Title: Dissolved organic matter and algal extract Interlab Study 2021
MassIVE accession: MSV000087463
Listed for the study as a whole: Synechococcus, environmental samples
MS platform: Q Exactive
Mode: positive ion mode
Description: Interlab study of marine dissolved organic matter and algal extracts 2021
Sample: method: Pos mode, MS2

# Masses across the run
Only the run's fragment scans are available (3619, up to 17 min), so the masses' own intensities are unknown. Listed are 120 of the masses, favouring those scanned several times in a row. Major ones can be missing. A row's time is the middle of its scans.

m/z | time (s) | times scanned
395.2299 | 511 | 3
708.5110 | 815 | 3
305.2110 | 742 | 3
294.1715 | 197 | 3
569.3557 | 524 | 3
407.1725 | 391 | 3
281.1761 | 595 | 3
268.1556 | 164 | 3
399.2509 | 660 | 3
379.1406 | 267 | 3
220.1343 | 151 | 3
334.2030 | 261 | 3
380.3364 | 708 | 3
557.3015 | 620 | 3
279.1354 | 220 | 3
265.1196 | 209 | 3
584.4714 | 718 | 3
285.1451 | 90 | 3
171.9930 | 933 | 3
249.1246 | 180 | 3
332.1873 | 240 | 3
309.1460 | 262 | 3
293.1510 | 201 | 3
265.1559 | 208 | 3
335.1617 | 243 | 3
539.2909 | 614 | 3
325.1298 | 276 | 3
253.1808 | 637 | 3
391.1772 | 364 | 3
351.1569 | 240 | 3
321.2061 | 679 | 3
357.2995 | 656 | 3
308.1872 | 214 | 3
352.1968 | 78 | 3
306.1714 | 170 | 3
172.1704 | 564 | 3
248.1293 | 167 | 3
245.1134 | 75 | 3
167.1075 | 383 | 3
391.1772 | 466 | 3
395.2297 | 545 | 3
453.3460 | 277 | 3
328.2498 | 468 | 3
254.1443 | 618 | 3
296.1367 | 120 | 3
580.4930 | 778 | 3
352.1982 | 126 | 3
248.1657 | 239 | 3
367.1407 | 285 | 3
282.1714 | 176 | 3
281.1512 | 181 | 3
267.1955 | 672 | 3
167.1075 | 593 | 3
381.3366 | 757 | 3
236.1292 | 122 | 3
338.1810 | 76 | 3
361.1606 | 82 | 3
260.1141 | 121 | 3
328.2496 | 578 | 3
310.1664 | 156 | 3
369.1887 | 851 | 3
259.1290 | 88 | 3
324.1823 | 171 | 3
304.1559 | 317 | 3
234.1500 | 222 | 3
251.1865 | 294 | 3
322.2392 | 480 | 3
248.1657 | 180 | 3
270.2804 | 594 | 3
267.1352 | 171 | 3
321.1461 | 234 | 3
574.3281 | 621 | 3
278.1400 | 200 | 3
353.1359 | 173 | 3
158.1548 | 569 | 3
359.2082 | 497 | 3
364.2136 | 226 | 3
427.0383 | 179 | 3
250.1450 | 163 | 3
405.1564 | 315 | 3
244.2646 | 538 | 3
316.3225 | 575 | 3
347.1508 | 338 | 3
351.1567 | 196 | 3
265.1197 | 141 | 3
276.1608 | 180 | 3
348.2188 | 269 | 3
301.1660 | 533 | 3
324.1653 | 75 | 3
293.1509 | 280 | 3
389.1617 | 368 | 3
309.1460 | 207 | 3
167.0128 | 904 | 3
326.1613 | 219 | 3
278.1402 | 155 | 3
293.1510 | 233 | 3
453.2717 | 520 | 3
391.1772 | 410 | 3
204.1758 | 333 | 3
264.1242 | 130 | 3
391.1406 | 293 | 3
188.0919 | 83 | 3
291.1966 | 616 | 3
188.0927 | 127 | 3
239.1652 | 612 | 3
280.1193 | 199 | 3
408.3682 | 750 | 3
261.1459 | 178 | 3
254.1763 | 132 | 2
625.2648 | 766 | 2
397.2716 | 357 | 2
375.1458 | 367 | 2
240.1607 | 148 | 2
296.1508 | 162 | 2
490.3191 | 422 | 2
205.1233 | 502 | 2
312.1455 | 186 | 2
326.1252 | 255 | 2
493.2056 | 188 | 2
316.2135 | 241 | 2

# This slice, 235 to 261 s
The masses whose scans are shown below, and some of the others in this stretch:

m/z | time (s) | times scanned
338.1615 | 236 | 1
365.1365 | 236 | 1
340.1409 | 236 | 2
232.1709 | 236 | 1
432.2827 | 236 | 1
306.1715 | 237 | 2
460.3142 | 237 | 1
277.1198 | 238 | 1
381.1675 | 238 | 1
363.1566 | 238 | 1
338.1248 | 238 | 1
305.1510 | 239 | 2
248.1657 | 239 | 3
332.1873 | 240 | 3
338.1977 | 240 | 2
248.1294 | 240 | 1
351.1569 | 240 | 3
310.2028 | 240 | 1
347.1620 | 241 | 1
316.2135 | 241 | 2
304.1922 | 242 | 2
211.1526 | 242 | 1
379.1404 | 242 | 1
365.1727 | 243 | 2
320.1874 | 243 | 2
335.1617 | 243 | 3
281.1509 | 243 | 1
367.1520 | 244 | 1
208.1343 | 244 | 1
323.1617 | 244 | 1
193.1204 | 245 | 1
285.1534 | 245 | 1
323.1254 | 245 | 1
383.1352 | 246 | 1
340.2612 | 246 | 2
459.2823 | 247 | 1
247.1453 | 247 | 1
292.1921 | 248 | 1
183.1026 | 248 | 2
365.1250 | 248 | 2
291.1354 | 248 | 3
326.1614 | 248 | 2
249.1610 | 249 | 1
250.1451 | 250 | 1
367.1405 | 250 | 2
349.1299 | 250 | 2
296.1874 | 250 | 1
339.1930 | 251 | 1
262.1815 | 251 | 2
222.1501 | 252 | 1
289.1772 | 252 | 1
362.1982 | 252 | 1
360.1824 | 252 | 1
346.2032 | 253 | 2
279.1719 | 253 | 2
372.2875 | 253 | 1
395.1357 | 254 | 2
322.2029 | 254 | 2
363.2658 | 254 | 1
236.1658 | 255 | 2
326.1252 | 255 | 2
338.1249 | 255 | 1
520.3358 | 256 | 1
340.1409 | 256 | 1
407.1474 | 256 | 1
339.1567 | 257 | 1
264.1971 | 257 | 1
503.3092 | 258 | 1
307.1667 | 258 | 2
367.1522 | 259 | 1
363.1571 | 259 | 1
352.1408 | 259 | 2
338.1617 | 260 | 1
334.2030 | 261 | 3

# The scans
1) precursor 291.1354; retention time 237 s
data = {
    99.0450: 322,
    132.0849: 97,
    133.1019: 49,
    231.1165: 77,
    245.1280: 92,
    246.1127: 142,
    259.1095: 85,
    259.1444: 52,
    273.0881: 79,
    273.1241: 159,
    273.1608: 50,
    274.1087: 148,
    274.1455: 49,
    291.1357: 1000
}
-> Composition C15H19N2O4+; not identified further.
Peak assignments: 99.0450 C5H7O2+ | 246.1127 C14H16NO3+ (loss of CH3NO) | 259.1095 C14H15N2O3+ (loss of CH4O) | 273.1241 C15H17N2O3+ (loss of H2O) | 274.1087 C15H16NO4+ (loss of NH3) | 291.1357 C15H19N2O4+ precursor

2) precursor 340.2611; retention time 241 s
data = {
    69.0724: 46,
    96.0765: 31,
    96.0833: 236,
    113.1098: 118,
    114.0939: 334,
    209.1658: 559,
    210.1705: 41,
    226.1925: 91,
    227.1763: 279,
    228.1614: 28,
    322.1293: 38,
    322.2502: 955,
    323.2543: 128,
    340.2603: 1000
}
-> Likely O=C1CCCCCNC(=O)CCCCCNC(=O)CCCCCN1 (C18H33N3O3, [M+H]+). Class: Lactams. A better scan would help confirm this.
Candidates for C18H33N3O3 [M+H]+, with the chance of each: 70% O=C1CCCCCNC(=O)CCCCCNC(=O)CCCCCN1 | 30% not listed
Peak assignments: 209.1658 C12H21N2O+ | 226.1925 C12H24N3O+ | 227.1763 C12H23N2O2+ | 322.2502 C18H32N3O2+ (loss of H2O) | 340.2603 C18H34N3O3+ precursor

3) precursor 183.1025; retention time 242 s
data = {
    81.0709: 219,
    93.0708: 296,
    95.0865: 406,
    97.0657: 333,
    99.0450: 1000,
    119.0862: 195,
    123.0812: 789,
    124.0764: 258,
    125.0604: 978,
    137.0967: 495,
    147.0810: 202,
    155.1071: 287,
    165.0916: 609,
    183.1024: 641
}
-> Composition C10H15O3+; not identified further.
Peak assignments: 81.0709 C6H9+ | 93.0708 C7H9+ (loss of C3H6O3) | 95.0865 C7H11+ (loss of C3H4O3) | 97.0657 C6H9O+ (loss of C4H6O2) | 99.0450 C5H7O2+ (loss of C5H8O) | 119.0862 C9H11+ (loss of CH2O2 + H2O) | 125.0604 C7H9O2+ (loss of C3H6O) | 137.0967 C9H13O+ (loss of CH2O2) | 147.0810 C10H11O+ (loss of 2 H2O) | 155.1071 C9H15O2+ (loss of CO) | 165.0916 C10H13O2+ (loss of H2O) | 183.1024 C10H15O3+ precursor

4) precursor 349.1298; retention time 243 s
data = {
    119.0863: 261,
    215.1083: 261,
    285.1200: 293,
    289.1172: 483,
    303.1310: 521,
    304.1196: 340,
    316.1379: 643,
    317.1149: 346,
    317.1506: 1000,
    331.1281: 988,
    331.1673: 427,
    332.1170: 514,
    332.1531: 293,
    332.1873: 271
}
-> Low-mass fragments fit 119.0863 C9H11+.

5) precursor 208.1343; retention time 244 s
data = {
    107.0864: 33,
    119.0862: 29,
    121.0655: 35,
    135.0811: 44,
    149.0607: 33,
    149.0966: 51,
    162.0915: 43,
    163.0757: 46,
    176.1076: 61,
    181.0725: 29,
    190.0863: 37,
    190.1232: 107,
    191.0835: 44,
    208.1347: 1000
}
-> Composition C12H18NO2+; not identified further.
Peak assignments: 107.0864 C8H11+ | 119.0862 C9H11+ (loss of C3H7NO2) | 121.0655 C8H9O+ (loss of C4H9NO) | 149.0607 C9H9O2+ (loss of C3H9N) | 149.0966 C10H13O+ (loss of C2H5NO) | 162.0915 C10H12NO+ (loss of C2H6O) | 163.0757 C10H11O2+ (loss of C2H7N) | 176.1076 C11H14NO+ (loss of CH4O) | 190.1232 C12H16NO+ (loss of H2O) | 208.1347 C12H18NO2+ precursor

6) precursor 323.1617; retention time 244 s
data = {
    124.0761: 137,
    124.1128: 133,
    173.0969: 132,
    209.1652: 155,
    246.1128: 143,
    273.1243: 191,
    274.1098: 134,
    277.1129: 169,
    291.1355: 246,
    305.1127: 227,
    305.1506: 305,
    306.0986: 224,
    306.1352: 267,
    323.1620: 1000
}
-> Composition C16H23N2O5+; not identified further.
Peak assignments: 124.0761 C7H10NO+ | 124.1128 C8H14N+ | 173.0969 C12H13O+ | 209.1652 C12H21N2O+ | 246.1128 C14H16NO3+ (loss of C2H7NO2) | 273.1243 C15H17N2O3+ | 274.1098 C15H16NO4+ | 291.1355 C15H19N2O4+ (loss of CH4O) | 305.1506 C16H21N2O4+ (loss of H2O) | 306.1352 C16H20NO5+ (loss of NH3) | 323.1620 C16H23N2O5+ precursor

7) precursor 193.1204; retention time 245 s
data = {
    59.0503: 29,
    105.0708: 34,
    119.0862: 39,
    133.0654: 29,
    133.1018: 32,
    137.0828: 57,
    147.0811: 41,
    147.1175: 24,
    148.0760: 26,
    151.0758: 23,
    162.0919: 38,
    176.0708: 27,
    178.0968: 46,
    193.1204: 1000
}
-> Best ion formula, uncertain: C8H13N6+. The call may need more than this one scan.

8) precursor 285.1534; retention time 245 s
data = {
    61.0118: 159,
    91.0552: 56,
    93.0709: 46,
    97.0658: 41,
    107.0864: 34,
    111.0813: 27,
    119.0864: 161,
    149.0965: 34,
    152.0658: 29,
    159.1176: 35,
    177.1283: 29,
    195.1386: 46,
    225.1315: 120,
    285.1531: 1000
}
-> Best ion formula, uncertain: C15H25O3S+.
Peak assignments: 61.0118 C2H5S+ | 91.0552 C7H7+ | 93.0709 C7H9+ | 97.0658 C6H9O+ | 107.0864 C8H11+ | 111.0813 C7H11O+ | 119.0864 C9H11+ | 149.0965 C10H13O+ | 152.0658 C9H12S+• | 159.1176 C12H15+ | 177.1283 C12H17O+ | 195.1386 C12H19O2+ (loss of C3H6OS) | 225.1315 C13H21OS+ (loss of C2H4O2) | 285.1531 C15H25O3S+ precursor

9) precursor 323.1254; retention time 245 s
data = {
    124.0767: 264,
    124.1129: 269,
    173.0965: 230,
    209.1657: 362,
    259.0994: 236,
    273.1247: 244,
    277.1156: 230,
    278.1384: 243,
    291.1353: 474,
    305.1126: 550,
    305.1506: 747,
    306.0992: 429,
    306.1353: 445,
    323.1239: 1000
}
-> Best ion formula, uncertain: C15H19N2O6+. A better scan would help confirm this.

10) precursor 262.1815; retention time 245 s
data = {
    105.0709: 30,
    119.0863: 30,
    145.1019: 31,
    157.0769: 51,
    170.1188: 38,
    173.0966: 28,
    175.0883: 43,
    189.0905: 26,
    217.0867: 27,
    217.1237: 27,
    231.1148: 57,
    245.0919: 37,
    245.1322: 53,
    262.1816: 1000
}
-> Best ion formula, uncertain: C16H24NO2+.
Peak assignments: 105.0709 C8H9+ | 119.0863 C9H11+ | 145.1019 C11H13+ | 170.1188 C9H16NO2+ (loss of C7H8) | 173.0966 C12H13O+ (loss of C4H11NO) | 217.1237 C14H17O2+ (loss of C2H7N) | 262.1816 C16H24NO2+ precursor

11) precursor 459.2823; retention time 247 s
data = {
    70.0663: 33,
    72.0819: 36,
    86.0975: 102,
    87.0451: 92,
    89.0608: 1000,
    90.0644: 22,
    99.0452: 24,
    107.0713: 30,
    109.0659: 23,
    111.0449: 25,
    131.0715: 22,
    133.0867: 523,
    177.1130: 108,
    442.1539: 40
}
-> Low-mass fragments fit 89.0608 C4H9O2+, 87.0451 C4H7O2+, 86.0975 C5H12N+.

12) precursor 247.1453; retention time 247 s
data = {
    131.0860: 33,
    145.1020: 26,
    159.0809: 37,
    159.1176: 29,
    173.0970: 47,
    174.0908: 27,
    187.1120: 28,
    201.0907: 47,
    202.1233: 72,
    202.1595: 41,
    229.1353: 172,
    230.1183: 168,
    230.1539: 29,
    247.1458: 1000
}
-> Composition C14H19N2O2+; not identified further.
Peak assignments: 131.0860 C10H11+ | 145.1020 C11H13+ | 159.0809 C11H11O+ (loss of C3H8N2O) | 159.1176 C12H15+ (loss of C2H4N2O2) | 173.0970 C12H13O+ (loss of C2H6N2O) | 187.1120 C13H15O+ (loss of CH4N2O) | 202.1233 C13H16NO+ (loss of CH3NO) | 229.1353 C14H17N2O+ (loss of H2O) | 230.1183 C14H16NO2+ (loss of NH3) | 247.1458 C14H19N2O2+ precursor

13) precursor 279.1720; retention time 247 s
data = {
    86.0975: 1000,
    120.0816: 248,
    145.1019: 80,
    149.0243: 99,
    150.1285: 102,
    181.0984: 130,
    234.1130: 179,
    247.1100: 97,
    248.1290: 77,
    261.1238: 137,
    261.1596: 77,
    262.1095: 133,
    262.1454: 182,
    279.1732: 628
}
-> Likely formula C15H22N2O3 ([M+H]+, ion C15H23N2O3+). Class: Carboxylic acids and derivatives.
Peak assignments: 86.0975 C5H12N+ | 120.0816 C8H10N+ | 145.1019 C11H13+ | 149.0243 C8H5O3+ | 150.1285 C10H16N+ | 181.0984 C9H13N2O2+ (loss of C6H10O) | 234.1130 C13H16NO3+ (loss of C2H7N) | 248.1290 C14H18NO3+ (loss of CH5N) | 262.1454 C15H20NO3+ (loss of NH3) | 279.1732 C15H23N2O3+ precursor

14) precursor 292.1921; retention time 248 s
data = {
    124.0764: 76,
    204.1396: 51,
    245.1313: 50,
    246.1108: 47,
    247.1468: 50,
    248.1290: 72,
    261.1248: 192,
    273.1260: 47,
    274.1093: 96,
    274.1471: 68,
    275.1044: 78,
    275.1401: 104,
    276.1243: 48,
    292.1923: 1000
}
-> Best ion formula, uncertain: C17H26NO3+. Another ion of the same compound would help confirm this.

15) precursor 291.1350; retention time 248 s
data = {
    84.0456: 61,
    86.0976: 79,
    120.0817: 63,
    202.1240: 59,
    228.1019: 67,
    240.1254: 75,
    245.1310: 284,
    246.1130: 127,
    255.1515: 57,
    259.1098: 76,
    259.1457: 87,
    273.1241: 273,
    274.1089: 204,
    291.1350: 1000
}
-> Composition C15H19N2O4+; not identified further.
Peak assignments: 84.0456 C4H6NO+ | 86.0976 C5H12N+ | 120.0817 C8H10N+ | 202.1240 C13H16NO+ (loss of C2H3NO3) | 245.1310 C14H17N2O2+ (loss of CH2O2) | 246.1130 C14H16NO3+ (loss of CH3NO) | 259.1098 C14H15N2O3+ (loss of CH4O) | 273.1241 C15H17N2O3+ (loss of H2O) | 274.1089 C15H16NO4+ (loss of NH3) | 291.1350 C15H19N2O4+ precursor

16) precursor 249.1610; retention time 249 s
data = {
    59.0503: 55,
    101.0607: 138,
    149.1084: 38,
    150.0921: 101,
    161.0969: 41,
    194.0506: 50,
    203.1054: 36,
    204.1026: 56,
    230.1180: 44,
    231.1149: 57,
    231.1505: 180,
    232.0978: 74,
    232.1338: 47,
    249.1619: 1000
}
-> Composition C14H21N2O2+; not identified further.
Peak assignments: 59.0503 C3H7O+ | 101.0607 C5H9O2+ | 149.1084 C9H13N2+ | 150.0921 C9H12NO+ (loss of C5H9NO) | 161.0969 C11H13O+ (loss of C3H8N2O) | 204.1026 C12H14NO2+ (loss of C2H7N) | 231.1505 C14H19N2O+ (loss of H2O) | 232.1338 C14H18NO2+ (loss of NH3) | 249.1619 C14H21N2O2+ precursor

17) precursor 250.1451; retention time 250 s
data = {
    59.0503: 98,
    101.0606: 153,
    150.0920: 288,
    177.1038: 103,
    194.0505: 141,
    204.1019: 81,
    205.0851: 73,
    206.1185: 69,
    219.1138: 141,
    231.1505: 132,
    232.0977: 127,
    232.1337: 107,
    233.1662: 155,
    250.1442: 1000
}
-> Composition C14H20NO3+; not identified further.
Peak assignments: 59.0503 C3H7O+ | 101.0606 C5H9O2+ | 150.0920 C9H12NO+ | 206.1185 C12H16NO2+ (loss of C2H4O) | 232.1337 C14H18NO2+ (loss of H2O) | 250.1442 C14H20NO3+ precursor

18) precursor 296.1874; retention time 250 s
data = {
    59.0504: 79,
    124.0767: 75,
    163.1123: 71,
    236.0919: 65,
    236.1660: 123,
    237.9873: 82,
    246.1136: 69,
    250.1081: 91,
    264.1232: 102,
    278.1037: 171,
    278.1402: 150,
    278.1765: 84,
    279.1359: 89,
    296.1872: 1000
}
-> Best ion formula, uncertain: C16H26NO4+.

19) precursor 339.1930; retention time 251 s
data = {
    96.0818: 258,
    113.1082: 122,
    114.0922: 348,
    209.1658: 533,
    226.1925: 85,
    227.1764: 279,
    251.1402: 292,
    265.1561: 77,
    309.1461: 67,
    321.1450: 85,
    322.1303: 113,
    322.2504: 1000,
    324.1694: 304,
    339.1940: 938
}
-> Low-mass fragments fit 114.0922 C6H12NO+, 113.1082 C6H13N2+, 96.0818 C6H10N+.

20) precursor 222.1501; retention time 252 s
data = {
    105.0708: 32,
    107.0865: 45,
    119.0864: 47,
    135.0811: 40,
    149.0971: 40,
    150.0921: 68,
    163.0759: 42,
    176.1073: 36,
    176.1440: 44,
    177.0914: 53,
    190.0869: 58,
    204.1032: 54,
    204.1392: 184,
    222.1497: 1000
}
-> Composition C13H20NO2+; not identified further.
Peak assignments: 105.0708 C8H9+ | 107.0865 C8H11+ | 119.0864 C9H11+ | 149.0971 C10H13O+ (loss of C3H7NO) | 150.0921 C9H12NO+ (loss of C4H8O) | 163.0759 C10H11O2+ (loss of C3H9N) | 176.1073 C11H14NO+ (loss of C2H6O) | 176.1440 C12H18N+ (loss of CH2O2) | 177.0914 C11H13O2+ (loss of C2H7N) | 204.1392 C13H18NO+ (loss of H2O) | 222.1497 C13H20NO2+ precursor

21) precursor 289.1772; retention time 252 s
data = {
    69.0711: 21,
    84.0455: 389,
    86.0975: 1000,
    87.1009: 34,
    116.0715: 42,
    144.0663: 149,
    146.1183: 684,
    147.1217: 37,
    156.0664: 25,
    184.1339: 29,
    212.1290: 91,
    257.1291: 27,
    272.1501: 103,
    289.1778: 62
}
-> Likely formula C13H24N2O5 ([M+H]+, ion C13H25N2O5+). Class: Carboxylic acids and derivatives.
Candidates for C13H24N2O5 [M+H]+, with the chance of each: 13% COC(=O)C(N)CCC(=O)NC(CC(C)C)C(=O)OC (in silico) | 87% not listed
Peak assignments: 84.0455 C4H6NO+ | 86.0975 C5H12N+ | 116.0715 C5H10NO2+ | 144.0663 C6H10NO3+ | 146.1183 C7H16NO2+ | 212.1290 C11H18NO3+ (loss of C2H7NO2) | 272.1501 C13H22NO5+ (loss of NH3) | 289.1778 C13H25N2O5+ precursor

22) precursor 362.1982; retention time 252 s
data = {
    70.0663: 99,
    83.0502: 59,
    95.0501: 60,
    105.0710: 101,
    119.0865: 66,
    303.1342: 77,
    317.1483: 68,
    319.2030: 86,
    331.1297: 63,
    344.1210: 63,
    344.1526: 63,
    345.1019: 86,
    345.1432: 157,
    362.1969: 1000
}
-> Composition C20H28NO5+; not identified further.
Peak assignments: 83.0502 C5H7O+ | 95.0501 C6H7O+ | 105.0710 C8H9+ | 119.0865 C9H11+ | 362.1969 C20H28NO5+ precursor

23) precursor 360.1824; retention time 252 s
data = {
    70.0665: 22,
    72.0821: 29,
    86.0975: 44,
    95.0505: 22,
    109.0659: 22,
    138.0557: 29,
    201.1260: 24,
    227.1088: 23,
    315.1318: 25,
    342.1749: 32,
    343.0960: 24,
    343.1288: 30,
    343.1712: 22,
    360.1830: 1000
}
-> Best ion formula, uncertain: C20H26NO5+.
Peak assignments: 70.0665 C4H8N+ | 72.0821 C4H10N+ | 86.0975 C5H12N+ | 95.0505 C6H7O+ | 109.0659 C7H9O+ | 138.0557 C7H8NO2+ | 227.1088 C15H15O2+ | 360.1830 C20H26NO5+ precursor

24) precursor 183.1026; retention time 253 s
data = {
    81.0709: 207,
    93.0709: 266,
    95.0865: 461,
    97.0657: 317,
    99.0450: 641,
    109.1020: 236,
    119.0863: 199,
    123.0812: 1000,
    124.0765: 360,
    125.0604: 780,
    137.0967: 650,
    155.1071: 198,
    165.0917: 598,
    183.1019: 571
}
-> Composition C10H15O3+; not identified further.
Peak assignments: 81.0709 C6H9+ | 93.0709 C7H9+ (loss of C3H6O3) | 95.0865 C7H11+ (loss of C3H4O3) | 97.0657 C6H9O+ (loss of C4H6O2) | 99.0450 C5H7O2+ (loss of C5H8O) | 109.1020 C8H13+ (loss of C2H2O3) | 119.0863 C9H11+ (loss of CH2O2 + H2O) | 125.0604 C7H9O2+ (loss of C3H6O) | 137.0967 C9H13O+ (loss of CH2O2) | 155.1071 C9H15O2+ (loss of CO) | 165.0917 C10H13O2+ (loss of H2O) | 183.1019 C10H15O3+ precursor

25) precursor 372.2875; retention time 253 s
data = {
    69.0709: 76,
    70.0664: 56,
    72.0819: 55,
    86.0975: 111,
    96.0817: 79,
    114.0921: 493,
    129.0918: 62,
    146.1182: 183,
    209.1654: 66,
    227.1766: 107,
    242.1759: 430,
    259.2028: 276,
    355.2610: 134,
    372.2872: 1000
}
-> Likely formula C19H37N3O4 ([M+H]+, ion C19H38N3O4+).
Peak assignments: 69.0709 C5H9+ | 70.0664 C4H8N+ | 72.0819 C4H10N+ | 86.0975 C5H12N+ | 96.0817 C6H10N+ | 114.0921 C6H12NO+ | 129.0918 C7H13O2+ | 146.1182 C7H16NO2+ | 209.1654 C12H21N2O+ | 227.1766 C12H23N2O2+ | 242.1759 C13H24NO3+ | 259.2028 C13H27N2O3+ | 355.2610 C19H35N2O4+ (loss of NH3) | 372.2872 C19H38N3O4+ precursor

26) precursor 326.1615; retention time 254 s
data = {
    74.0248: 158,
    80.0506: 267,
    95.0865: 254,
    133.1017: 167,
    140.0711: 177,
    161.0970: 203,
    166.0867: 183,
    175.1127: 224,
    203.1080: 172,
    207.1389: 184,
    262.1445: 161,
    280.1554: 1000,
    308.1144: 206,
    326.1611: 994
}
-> Likely formula C16H23NO6 ([M+H]+, ion C16H24NO6+). Class: Carboxylic acids and derivatives.
Peak assignments: 74.0248 C2H4NO2+ | 80.0506 C5H6N+ | 95.0865 C7H11+ | 140.0711 C7H10NO2+ | 161.0970 C11H13O+ | 166.0867 C9H12NO2+ | 175.1127 C12H15O+ | 203.1080 C13H15O2+ | 207.1389 C13H19O2+ | 262.1445 C15H20NO3+ (loss of CH2O2 + H2O) | 280.1554 C15H22NO4+ (loss of CH2O2) | 326.1611 C16H24NO6+ precursor

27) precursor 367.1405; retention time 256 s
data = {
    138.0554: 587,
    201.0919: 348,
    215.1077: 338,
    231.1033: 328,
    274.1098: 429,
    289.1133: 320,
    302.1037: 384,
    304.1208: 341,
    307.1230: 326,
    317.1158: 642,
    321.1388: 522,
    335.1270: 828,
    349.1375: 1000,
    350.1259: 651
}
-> Not annotated.

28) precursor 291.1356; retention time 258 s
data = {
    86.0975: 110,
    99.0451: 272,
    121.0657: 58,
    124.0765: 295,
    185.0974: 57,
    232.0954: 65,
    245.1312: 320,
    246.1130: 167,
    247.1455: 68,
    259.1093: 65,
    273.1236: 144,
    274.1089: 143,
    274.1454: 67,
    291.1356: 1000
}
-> Composition C15H19N2O4+; not identified further.
Peak assignments: 86.0975 C5H12N+ | 99.0451 C5H7O2+ | 121.0657 C8H9O+ | 124.0765 C7H10NO+ | 185.0974 C13H13O+ | 245.1312 C14H17N2O2+ (loss of CH2O2) | 246.1130 C14H16NO3+ (loss of CH3NO) | 247.1455 C14H19N2O2+ (loss of CO2) | 259.1093 C14H15N2O3+ (loss of CH4O) | 273.1236 C15H17N2O3+ (loss of H2O) | 274.1089 C15H16NO4+ (loss of NH3) | 291.1356 C15H19N2O4+ precursor

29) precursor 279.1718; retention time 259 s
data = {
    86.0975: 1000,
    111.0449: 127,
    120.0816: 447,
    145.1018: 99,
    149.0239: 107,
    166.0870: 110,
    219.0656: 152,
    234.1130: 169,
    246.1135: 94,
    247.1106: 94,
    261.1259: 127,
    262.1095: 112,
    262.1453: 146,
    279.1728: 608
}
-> Tentatively H-Leu-Phe-OH, CC(C)CC(N)C(=O)NC(Cc1ccccc1)C(=O)O or a related isomer (C15H22N2O3, [M+H]+). Class: Carboxylic acids and derivatives.
Candidates for C15H22N2O3 [M+H]+, with the chance of each: 13% H-Leu-Phe-OH, CC(C)CC(N)C(=O)NC(Cc1ccccc1)C(=O)O | 3% H-Ile-Phe, CCC(C)C(N)C(=O)NC(Cc1ccccc1)C(=O)O | 84% not listed
Peak assignments: 86.0975 C5H12N+ | 111.0449 C6H7O2+ | 120.0816 C8H10N+ | 145.1018 C11H13+ | 149.0239 C8H5O3+ | 166.0870 C9H12NO2+ | 234.1130 C13H16NO3+ (loss of C2H7N) | 262.1453 C15H20NO3+ (loss of NH3) | 279.1728 C15H23N2O3+ precursor

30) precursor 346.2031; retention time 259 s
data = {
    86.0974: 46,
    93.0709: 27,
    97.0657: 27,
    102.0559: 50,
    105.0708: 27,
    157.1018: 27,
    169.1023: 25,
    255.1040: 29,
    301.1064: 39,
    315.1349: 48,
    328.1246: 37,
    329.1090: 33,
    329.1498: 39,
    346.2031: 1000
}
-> Composition C20H28NO4+; not identified further.
Peak assignments: 93.0709 C7H9+ | 97.0657 C6H9O+ | 105.0708 C8H9+ | 157.1018 C12H13+ | 169.1023 C13H13+ | 346.2031 C20H28NO4+ precursor

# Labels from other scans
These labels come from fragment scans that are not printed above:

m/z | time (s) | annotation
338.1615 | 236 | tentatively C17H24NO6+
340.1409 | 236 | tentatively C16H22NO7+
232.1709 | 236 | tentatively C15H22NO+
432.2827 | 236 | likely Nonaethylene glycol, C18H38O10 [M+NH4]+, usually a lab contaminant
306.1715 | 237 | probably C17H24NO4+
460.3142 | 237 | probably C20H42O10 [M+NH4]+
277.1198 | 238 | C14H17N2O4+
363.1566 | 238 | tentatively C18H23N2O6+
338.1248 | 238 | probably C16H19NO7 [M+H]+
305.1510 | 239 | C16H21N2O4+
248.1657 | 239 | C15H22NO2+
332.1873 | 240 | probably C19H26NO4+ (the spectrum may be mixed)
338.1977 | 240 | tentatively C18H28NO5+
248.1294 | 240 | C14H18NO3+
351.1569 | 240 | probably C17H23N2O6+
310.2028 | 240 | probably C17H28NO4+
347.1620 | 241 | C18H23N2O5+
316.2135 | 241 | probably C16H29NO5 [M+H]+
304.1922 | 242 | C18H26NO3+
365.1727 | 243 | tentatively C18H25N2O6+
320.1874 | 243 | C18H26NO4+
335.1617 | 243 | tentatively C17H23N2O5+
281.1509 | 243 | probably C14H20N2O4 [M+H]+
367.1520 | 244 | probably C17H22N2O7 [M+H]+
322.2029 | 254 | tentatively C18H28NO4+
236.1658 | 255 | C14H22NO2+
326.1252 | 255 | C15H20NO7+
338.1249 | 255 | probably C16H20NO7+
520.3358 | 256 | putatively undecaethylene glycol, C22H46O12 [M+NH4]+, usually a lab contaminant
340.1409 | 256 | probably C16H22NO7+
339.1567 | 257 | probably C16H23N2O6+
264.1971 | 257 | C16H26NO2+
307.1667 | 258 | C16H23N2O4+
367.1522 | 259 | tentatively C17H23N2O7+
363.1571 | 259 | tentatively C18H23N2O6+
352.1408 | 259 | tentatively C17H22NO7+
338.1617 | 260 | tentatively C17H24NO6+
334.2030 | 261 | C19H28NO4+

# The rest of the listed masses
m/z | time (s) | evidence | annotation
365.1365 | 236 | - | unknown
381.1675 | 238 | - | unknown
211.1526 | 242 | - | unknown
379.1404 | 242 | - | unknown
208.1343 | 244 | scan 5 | C12H18NO2+
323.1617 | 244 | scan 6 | C16H23N2O5+
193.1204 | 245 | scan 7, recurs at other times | tentatively C8H13N6+ (perhaps background, or a peak's tail)
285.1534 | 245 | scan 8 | tentatively C15H25O3S+
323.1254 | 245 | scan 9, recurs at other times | tentatively C15H19N2O6+ (perhaps background, or a peak's tail)
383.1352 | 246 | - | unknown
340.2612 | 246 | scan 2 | likely O=C1CCCCCNC(=O)CCCCCNC(=O)CCCCCN1, C18H33N3O3 [M+H]+, usually a lab contaminant
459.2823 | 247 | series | probably an ethoxylated polymer, one of a series with steps of C2H4O
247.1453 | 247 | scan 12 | C14H19N2O2+
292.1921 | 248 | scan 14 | tentatively C17H26NO3+
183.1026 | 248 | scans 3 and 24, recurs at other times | C10H15O3+ (perhaps background, or a peak's tail)
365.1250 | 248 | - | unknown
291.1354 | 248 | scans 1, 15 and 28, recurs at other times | C15H19N2O4+ (perhaps background, or a peak's tail)
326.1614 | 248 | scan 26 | probably C16H23NO6 [M+H]+
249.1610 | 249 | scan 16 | C14H21N2O2+
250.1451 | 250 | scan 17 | C14H20NO3+
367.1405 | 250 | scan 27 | unknown
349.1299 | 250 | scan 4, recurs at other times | unknown (perhaps background, or a peak's tail)
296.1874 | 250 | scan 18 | tentatively C16H26NO4+
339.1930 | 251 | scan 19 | unknown
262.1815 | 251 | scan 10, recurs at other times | tentatively C16H24NO2+ (perhaps background, or a peak's tail)
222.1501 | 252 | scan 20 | C13H20NO2+
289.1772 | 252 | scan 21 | probably C13H24N2O5 [M+H]+
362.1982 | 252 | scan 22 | C20H28NO5+
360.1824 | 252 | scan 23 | tentatively C20H26NO5+
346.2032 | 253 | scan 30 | C20H28NO4+
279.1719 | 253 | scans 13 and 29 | tentatively H-Leu-Phe-OH or an isomer, C15H22N2O3 [M+H]+
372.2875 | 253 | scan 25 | probably C19H37N3O4 [M+H]+
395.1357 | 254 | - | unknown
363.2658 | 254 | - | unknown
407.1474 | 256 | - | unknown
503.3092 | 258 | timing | probably [M+H]+ of the molecule that gives 520.3358 (putatively undecaethylene glycol), usually a lab contaminant

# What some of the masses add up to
- At 256 s, 2 masses probably come from one molecule, putatively undecaethylene glycol (C22H46O12), usually a lab contaminant: 520.3358 [M+NH4]+ and 503.3092 [M+H]+.